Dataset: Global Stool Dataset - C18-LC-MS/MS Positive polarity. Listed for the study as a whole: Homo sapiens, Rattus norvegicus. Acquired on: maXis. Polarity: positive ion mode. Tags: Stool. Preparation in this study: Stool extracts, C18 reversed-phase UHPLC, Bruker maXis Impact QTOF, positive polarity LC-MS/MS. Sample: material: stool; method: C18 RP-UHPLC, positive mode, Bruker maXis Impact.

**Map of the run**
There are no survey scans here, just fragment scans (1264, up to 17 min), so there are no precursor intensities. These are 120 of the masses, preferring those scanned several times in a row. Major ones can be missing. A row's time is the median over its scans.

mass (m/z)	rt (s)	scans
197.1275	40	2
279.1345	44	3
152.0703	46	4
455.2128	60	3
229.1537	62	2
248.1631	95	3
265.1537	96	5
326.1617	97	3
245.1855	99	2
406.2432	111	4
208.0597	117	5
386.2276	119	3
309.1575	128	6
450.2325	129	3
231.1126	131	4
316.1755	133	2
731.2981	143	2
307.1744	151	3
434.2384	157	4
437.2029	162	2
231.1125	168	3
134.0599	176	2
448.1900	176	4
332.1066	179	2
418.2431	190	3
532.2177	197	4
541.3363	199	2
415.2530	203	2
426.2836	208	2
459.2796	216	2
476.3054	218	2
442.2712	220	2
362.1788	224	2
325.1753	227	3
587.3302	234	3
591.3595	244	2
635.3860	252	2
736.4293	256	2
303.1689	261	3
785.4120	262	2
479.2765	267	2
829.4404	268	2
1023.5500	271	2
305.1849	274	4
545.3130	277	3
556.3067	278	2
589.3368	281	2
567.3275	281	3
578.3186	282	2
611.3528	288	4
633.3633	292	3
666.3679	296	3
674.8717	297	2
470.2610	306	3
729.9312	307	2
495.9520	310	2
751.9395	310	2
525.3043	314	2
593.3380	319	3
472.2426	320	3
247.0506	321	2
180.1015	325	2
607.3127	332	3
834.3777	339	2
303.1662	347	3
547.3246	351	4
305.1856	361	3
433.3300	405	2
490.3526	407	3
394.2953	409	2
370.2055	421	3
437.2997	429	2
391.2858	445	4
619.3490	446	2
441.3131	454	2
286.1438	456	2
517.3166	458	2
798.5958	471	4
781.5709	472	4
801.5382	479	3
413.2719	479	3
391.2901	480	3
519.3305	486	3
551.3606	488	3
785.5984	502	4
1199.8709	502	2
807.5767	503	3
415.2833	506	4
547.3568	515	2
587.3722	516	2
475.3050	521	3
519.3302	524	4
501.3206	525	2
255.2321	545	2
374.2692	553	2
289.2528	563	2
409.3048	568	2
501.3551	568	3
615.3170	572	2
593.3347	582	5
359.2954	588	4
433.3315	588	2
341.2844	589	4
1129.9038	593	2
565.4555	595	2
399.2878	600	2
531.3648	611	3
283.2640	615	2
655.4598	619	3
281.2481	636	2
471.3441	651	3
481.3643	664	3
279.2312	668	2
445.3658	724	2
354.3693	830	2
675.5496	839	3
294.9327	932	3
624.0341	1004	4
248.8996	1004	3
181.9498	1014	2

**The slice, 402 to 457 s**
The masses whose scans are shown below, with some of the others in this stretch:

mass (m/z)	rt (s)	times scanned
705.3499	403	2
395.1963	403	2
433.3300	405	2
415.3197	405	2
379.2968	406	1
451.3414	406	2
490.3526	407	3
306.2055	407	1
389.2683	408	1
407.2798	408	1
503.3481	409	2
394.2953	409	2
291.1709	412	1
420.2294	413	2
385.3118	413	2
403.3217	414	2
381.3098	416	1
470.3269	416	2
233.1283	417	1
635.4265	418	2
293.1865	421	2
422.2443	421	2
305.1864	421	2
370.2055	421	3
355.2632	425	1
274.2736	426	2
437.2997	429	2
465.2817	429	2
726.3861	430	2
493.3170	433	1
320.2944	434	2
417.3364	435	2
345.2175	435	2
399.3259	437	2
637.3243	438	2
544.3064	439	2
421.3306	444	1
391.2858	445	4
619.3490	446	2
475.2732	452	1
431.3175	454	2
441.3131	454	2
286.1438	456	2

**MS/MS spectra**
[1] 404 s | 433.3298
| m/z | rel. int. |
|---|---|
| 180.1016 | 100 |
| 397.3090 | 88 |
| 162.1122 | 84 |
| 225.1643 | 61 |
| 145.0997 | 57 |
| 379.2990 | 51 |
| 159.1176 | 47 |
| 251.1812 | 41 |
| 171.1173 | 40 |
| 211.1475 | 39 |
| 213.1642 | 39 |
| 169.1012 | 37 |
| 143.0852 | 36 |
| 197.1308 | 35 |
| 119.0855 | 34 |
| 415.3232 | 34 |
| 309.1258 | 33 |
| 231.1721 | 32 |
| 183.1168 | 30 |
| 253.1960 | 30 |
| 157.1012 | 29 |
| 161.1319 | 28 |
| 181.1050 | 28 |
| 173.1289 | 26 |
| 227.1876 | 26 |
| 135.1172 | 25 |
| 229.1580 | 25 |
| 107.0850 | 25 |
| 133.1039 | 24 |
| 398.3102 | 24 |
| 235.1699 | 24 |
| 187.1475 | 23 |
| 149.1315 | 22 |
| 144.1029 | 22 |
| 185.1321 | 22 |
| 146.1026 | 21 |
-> Mass differences fit 2 H2O to 397.3090, 3 H2O to 379.2990. Ion formula C27H45O4+; adduct and structure open. Likely class: Steroids and steroid derivatives.

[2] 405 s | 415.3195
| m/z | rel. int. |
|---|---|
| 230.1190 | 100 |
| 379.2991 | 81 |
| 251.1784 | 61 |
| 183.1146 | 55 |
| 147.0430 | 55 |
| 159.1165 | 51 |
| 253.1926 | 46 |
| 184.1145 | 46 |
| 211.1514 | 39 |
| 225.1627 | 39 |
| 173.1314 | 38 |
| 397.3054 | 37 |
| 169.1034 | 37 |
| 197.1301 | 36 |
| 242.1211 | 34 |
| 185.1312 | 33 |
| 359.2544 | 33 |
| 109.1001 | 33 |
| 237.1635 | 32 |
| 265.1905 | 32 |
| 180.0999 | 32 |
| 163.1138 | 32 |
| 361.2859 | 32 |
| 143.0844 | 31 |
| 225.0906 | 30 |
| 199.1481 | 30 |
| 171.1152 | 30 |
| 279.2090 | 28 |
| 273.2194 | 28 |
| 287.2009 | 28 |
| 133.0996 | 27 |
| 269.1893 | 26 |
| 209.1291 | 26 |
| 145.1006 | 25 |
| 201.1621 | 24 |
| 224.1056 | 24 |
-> Mass differences fit 2 H2O to 379.2991, 3 H2O to 361.2859, C4H8 to 359.2544. Ion formula C27H43O3+; adduct and structure open. Some main peaks are unassigned, so the spectrum may be mixed.

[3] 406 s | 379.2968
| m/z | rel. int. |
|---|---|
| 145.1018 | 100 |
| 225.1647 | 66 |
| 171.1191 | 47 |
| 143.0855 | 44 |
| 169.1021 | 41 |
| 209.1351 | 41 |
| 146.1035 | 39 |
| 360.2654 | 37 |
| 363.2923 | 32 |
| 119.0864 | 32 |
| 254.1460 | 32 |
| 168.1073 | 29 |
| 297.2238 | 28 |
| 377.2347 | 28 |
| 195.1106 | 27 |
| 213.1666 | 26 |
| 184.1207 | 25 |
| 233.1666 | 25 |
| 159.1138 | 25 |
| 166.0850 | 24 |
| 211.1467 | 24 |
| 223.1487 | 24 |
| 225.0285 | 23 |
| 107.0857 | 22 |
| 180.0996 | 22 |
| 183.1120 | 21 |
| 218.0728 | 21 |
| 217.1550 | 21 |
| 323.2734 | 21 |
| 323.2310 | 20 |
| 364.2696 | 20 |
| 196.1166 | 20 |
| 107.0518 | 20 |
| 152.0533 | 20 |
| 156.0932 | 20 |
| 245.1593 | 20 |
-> Small ions: 169.1021 C13H13+, 145.1018 C11H13+, 143.0855 C11H11+, 119.0864 C9H11+, 107.0857 C8H11+. Formula: undetermined. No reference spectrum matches.

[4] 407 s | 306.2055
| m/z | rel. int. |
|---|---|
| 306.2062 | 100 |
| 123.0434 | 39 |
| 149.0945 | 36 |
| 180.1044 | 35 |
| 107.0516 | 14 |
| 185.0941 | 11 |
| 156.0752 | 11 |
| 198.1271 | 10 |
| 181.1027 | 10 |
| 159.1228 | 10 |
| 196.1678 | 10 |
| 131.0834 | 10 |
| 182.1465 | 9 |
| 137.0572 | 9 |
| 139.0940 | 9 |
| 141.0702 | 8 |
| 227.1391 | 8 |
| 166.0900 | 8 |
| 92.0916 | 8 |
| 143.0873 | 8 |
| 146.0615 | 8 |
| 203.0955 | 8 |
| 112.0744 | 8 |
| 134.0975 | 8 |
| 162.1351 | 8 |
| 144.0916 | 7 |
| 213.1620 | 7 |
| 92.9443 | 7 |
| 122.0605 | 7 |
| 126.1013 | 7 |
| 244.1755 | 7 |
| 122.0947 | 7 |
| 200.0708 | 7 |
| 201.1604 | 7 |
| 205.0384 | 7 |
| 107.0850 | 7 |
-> Best ion formula, uncertain: C18H28NO3+.

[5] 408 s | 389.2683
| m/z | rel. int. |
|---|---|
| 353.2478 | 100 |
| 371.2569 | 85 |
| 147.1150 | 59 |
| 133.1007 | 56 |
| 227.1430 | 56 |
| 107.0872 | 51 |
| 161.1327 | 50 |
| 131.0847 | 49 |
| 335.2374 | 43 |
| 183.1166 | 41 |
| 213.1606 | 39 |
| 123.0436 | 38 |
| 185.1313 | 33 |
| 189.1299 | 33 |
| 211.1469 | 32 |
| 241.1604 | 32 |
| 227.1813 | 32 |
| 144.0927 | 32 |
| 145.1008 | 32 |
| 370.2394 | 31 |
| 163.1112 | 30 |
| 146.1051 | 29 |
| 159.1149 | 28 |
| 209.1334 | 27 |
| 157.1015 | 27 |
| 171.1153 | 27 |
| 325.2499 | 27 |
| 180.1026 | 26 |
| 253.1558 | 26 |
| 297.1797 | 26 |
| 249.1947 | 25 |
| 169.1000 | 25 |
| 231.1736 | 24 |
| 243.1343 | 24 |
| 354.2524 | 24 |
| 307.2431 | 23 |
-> Mass differences fit H2O to 371.2569, 2 H2O to 353.2478, 3 H2O to 335.2374, CH2O2 + H2O to 325.2499. Ion C24H37O4+, likely [M+H]+ of C24H36O4; structure open. Likely class: Steroids and steroid derivatives.
Possible structures for C24H36O4 [M+H]+ (probability): 3,12-Diketocholanic acid, CC(CCC(=O)O)C1CCC2C3CCC4CC(=O)CCC4(C)C3CC(=O)C12C (36%) | 3,7-Diketocholanic acid, CC(CCC(=O)O)C1CCC2C3C(=O)CC4CC(=O)CCC4(C)C3CCC12C (8%) | 3,6-Diketocholanic acid, CC(CCC(=O)O)C1CCC2C3CC(=O)C4CC(=O)CCC4(C)C3CCC12C (5%) | 3,11-Dioxo-5beta-cholan-24-oic Acid, CC(CCC(=O)O)C1CCC2C3CCC4CC(=O)CCC4(C)C3C(=O)CC12C (4%) | other (47%)

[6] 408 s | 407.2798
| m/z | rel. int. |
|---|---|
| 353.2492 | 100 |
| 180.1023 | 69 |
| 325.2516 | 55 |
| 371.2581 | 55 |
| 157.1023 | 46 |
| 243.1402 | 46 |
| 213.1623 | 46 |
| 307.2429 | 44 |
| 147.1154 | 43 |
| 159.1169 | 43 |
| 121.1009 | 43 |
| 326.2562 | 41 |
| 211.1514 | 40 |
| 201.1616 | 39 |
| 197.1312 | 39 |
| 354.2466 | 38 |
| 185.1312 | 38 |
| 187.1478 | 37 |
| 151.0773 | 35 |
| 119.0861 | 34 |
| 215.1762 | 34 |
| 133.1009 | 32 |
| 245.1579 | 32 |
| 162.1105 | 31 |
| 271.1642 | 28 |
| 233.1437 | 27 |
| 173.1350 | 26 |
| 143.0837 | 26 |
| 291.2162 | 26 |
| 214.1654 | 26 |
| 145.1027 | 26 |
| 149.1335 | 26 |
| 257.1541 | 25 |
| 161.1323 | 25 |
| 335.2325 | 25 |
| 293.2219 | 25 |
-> Mass differences fit 2 H2O to 371.2581, 3 H2O to 353.2492. Ion formula C24H39O5+; adduct and structure open.

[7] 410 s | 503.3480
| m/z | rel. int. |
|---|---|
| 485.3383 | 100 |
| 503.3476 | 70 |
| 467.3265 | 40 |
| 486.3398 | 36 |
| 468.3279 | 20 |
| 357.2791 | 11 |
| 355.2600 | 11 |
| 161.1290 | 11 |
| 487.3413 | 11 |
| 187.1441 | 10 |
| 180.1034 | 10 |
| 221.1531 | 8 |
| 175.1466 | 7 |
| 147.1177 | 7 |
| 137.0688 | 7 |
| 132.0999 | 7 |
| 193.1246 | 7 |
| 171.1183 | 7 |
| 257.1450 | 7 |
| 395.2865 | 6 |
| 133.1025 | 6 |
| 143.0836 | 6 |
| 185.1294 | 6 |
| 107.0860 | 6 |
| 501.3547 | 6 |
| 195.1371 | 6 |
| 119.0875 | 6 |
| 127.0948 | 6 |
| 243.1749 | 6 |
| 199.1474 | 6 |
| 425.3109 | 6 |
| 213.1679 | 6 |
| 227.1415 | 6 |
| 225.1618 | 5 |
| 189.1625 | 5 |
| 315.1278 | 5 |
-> Mass differences fit H2O to 485.3383, 2 H2O to 467.3265. Best ion formula, uncertain: C29H47N2O5+.

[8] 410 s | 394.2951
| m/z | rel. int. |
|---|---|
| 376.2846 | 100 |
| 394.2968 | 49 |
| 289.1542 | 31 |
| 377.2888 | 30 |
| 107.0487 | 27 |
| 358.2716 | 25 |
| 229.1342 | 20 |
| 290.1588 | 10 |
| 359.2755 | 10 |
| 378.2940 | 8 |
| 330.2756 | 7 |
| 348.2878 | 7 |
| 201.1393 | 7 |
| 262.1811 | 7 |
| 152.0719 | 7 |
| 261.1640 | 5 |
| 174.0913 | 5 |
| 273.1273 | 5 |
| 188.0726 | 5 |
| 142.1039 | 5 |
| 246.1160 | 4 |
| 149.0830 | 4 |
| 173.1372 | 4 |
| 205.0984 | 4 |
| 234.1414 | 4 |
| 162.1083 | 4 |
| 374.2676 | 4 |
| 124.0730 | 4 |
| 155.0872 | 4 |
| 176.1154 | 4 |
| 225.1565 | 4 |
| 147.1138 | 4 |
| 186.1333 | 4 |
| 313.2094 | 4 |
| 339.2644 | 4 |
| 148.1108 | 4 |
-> Mass differences fit H2O to 376.2846, 2 H2O to 358.2716. Best ion formula, uncertain: C23H40NO4+.

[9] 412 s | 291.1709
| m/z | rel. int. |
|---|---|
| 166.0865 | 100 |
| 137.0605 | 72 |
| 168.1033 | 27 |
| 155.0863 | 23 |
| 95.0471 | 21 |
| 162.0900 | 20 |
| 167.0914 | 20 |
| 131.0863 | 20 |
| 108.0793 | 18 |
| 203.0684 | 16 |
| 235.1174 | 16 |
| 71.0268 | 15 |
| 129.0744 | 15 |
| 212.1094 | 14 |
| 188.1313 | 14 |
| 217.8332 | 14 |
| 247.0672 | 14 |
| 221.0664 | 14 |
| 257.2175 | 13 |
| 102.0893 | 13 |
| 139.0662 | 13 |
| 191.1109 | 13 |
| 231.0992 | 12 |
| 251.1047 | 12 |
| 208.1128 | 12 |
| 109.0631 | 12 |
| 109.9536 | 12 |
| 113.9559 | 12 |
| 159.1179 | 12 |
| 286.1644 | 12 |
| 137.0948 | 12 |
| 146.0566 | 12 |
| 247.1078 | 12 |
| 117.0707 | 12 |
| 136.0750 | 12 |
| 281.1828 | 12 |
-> Best ion formula, uncertain: C16H23N2O3+.

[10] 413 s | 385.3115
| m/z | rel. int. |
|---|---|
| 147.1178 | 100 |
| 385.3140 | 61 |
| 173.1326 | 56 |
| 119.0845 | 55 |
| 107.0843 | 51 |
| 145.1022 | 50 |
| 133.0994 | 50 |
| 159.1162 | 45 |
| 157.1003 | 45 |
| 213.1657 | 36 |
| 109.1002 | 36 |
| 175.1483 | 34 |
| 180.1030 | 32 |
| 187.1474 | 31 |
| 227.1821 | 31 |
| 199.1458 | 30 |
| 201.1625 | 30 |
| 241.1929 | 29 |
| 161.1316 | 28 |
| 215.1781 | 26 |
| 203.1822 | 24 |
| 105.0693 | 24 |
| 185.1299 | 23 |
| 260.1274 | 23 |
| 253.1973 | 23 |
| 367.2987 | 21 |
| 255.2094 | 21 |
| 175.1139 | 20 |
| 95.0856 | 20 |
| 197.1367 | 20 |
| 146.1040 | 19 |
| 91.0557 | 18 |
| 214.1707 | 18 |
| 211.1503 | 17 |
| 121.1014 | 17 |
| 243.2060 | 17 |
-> Mass differences fit H2O to 367.2987. Small ions: 173.1326 C13H17+, 159.1162 C12H15+, 147.1178 C11H15+, 145.1022 C11H13+, 105.0693 C8H9+. Tentative formulas, best first: C26H41O2+, score 0.92. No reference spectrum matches.

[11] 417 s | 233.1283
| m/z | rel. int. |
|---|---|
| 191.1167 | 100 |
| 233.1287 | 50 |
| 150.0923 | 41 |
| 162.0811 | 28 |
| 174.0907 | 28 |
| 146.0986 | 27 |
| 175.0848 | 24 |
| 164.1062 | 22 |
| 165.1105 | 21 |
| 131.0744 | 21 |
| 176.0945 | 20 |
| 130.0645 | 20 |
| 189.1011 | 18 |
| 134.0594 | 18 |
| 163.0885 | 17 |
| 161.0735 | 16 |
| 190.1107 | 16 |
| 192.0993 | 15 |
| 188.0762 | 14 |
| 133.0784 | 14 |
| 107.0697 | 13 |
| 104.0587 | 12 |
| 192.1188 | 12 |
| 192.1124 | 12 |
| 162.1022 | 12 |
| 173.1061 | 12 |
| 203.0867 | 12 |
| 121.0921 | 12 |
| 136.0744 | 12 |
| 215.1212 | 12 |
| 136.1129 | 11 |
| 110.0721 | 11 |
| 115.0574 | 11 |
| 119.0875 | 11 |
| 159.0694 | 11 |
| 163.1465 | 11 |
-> Mass differences fit C2H2O to 191.1167, C2H4O2 to 173.1061. Ion C13H17N2O2+, likely [M+H]+ of C13H16N2O2; structure open.

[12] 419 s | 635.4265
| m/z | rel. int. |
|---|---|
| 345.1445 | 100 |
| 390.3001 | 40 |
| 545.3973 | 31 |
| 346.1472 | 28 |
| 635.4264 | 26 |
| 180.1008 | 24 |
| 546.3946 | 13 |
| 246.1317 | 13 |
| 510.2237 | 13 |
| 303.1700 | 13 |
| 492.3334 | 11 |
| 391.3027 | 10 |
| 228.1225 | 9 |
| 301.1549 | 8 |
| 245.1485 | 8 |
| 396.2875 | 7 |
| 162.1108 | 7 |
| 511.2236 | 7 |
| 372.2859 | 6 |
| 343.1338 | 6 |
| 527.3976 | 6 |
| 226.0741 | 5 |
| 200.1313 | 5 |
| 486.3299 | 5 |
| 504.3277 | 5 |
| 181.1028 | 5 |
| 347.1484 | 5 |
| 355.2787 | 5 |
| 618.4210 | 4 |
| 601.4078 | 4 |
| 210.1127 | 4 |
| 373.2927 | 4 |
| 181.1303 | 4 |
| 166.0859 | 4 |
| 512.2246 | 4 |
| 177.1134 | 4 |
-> Tentative formulas, best first: C35H59N2O8+, score 0.32. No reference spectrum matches.

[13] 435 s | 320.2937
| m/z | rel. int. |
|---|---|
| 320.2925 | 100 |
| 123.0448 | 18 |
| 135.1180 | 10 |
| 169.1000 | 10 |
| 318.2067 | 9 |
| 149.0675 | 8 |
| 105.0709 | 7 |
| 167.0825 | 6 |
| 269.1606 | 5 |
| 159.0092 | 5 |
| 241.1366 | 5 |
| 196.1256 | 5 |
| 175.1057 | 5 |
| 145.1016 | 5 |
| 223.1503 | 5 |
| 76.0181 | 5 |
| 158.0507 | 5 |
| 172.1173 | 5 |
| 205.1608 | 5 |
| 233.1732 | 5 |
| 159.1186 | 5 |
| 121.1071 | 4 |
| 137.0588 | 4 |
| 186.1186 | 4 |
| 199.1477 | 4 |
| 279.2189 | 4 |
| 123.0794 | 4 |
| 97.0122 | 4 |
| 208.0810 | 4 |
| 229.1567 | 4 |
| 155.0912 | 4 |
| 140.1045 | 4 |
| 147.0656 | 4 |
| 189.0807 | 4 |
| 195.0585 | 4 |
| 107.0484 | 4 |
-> Small ions: 105.0709 C8H9+. Formula: undetermined. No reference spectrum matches.

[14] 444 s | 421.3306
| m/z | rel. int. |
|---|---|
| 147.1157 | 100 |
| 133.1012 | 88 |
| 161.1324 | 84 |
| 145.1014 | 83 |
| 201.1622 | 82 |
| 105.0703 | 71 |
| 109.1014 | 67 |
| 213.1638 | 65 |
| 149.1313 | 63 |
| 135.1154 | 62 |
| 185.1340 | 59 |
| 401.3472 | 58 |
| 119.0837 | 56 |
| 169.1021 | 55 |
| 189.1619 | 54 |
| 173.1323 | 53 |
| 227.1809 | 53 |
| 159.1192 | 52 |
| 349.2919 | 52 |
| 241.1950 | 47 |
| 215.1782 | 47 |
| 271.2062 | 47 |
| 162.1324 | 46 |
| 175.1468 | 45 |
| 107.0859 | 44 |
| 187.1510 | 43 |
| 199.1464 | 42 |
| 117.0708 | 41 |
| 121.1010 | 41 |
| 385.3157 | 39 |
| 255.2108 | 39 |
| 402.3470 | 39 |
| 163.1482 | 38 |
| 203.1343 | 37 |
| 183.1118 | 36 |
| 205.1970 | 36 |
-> Ion formula C26H45O4+; adduct and structure open. Likely class: Steroids and steroid derivatives.

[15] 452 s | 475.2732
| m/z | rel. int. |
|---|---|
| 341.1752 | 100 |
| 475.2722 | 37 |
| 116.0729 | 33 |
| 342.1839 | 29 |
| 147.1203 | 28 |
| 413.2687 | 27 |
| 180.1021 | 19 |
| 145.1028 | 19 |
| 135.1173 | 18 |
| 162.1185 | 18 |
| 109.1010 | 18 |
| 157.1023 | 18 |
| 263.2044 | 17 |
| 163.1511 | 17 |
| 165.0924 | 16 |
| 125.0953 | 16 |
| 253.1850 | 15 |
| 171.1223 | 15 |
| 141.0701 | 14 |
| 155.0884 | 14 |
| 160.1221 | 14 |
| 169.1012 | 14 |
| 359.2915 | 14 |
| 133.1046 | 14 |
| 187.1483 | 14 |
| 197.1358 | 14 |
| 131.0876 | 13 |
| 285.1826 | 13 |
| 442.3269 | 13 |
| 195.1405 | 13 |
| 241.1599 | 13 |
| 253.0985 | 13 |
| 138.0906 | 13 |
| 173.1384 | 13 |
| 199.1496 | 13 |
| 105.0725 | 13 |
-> Best ion formula, uncertain: C24H43O7S+.

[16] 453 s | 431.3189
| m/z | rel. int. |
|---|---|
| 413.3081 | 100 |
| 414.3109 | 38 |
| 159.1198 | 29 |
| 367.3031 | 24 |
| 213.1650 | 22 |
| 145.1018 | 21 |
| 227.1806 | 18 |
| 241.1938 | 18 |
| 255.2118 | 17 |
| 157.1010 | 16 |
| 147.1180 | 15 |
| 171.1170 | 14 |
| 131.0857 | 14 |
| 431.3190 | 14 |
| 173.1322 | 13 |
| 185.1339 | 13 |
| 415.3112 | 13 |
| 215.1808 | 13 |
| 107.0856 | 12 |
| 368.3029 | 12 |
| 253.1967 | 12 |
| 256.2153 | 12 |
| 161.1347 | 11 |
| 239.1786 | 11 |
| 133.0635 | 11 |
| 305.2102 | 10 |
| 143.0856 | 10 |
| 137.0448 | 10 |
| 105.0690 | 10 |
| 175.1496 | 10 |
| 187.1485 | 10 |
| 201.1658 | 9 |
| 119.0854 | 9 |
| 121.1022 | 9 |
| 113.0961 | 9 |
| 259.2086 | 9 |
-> Mass differences fit H2O to 413.3081, CH2O2 + H2O to 367.3031. Ion formula C27H43O4+; adduct and structure open. Likely class: Steroids and steroid derivatives.

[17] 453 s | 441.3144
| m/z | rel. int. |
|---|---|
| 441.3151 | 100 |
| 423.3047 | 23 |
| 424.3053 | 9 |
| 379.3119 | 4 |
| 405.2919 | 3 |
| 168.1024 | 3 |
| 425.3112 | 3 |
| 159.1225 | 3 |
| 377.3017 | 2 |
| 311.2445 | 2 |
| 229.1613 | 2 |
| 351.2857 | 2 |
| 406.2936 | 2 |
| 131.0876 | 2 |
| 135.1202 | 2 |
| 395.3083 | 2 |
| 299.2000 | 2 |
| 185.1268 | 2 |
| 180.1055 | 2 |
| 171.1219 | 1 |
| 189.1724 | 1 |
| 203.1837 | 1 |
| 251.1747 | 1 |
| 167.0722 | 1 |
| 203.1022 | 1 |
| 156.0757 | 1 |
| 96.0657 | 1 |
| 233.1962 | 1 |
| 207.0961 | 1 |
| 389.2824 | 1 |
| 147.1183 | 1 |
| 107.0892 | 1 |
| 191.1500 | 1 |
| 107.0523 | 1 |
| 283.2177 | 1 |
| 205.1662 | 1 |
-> Mass differences fit H2O to 423.3047, 2 H2O to 405.2919. Small ions: 159.1225 C6H15N4O+. Formula: undetermined. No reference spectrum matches.

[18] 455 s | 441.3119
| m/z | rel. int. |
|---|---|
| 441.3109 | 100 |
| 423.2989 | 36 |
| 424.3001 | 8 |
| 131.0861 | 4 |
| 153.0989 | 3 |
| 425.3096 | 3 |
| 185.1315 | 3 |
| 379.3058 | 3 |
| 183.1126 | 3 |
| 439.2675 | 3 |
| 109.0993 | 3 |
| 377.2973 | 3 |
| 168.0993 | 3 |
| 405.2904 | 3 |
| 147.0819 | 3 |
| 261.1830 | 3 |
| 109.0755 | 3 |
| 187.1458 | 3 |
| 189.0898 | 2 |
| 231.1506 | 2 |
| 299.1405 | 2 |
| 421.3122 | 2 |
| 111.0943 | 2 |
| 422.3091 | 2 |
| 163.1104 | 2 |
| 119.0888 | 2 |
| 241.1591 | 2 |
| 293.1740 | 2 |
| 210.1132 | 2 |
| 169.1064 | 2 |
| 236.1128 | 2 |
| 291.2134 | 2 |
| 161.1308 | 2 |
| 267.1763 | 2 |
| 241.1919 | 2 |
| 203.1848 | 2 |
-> Mass differences fit H2O to 423.2989. Best ion formula, uncertain: C27H41N2O3+.

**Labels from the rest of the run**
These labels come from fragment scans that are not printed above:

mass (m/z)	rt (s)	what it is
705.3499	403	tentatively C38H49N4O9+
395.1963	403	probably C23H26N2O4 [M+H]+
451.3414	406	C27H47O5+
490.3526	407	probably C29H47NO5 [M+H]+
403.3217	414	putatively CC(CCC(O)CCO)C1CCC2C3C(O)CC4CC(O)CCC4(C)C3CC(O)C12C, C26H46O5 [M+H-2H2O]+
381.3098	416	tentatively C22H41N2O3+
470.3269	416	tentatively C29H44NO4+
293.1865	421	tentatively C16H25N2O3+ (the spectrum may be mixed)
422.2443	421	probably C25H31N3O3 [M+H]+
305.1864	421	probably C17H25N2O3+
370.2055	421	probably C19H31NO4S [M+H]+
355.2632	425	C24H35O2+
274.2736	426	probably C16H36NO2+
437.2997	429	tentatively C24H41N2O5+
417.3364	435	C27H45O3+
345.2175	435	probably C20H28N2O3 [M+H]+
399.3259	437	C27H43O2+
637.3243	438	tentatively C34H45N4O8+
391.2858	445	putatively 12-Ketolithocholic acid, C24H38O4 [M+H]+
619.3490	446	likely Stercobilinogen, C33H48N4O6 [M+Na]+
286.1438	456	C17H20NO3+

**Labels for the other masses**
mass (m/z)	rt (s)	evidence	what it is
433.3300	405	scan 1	C27H45O4+
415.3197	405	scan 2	probably C27H43O3+ (the spectrum may be mixed)
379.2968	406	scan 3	unlabelled
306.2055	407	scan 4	tentatively C18H28NO3+
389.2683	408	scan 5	probably C24H36O4 [M+H]+
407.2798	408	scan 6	probably C24H39O5+
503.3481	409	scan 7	tentatively C29H47N2O5+
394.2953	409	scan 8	tentatively C23H40NO4+
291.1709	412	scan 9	tentatively C16H23N2O3+
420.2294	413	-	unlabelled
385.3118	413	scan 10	unlabelled
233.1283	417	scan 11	probably C13H16N2O2 [M+H]+
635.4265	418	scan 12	unlabelled
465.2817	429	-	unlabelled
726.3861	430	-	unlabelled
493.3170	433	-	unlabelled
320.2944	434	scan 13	unlabelled
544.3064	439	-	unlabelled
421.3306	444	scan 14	C26H45O4+
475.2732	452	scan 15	tentatively C24H43O7S+
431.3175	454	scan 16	C27H43O4+
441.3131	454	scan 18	tentatively C27H41N2O3+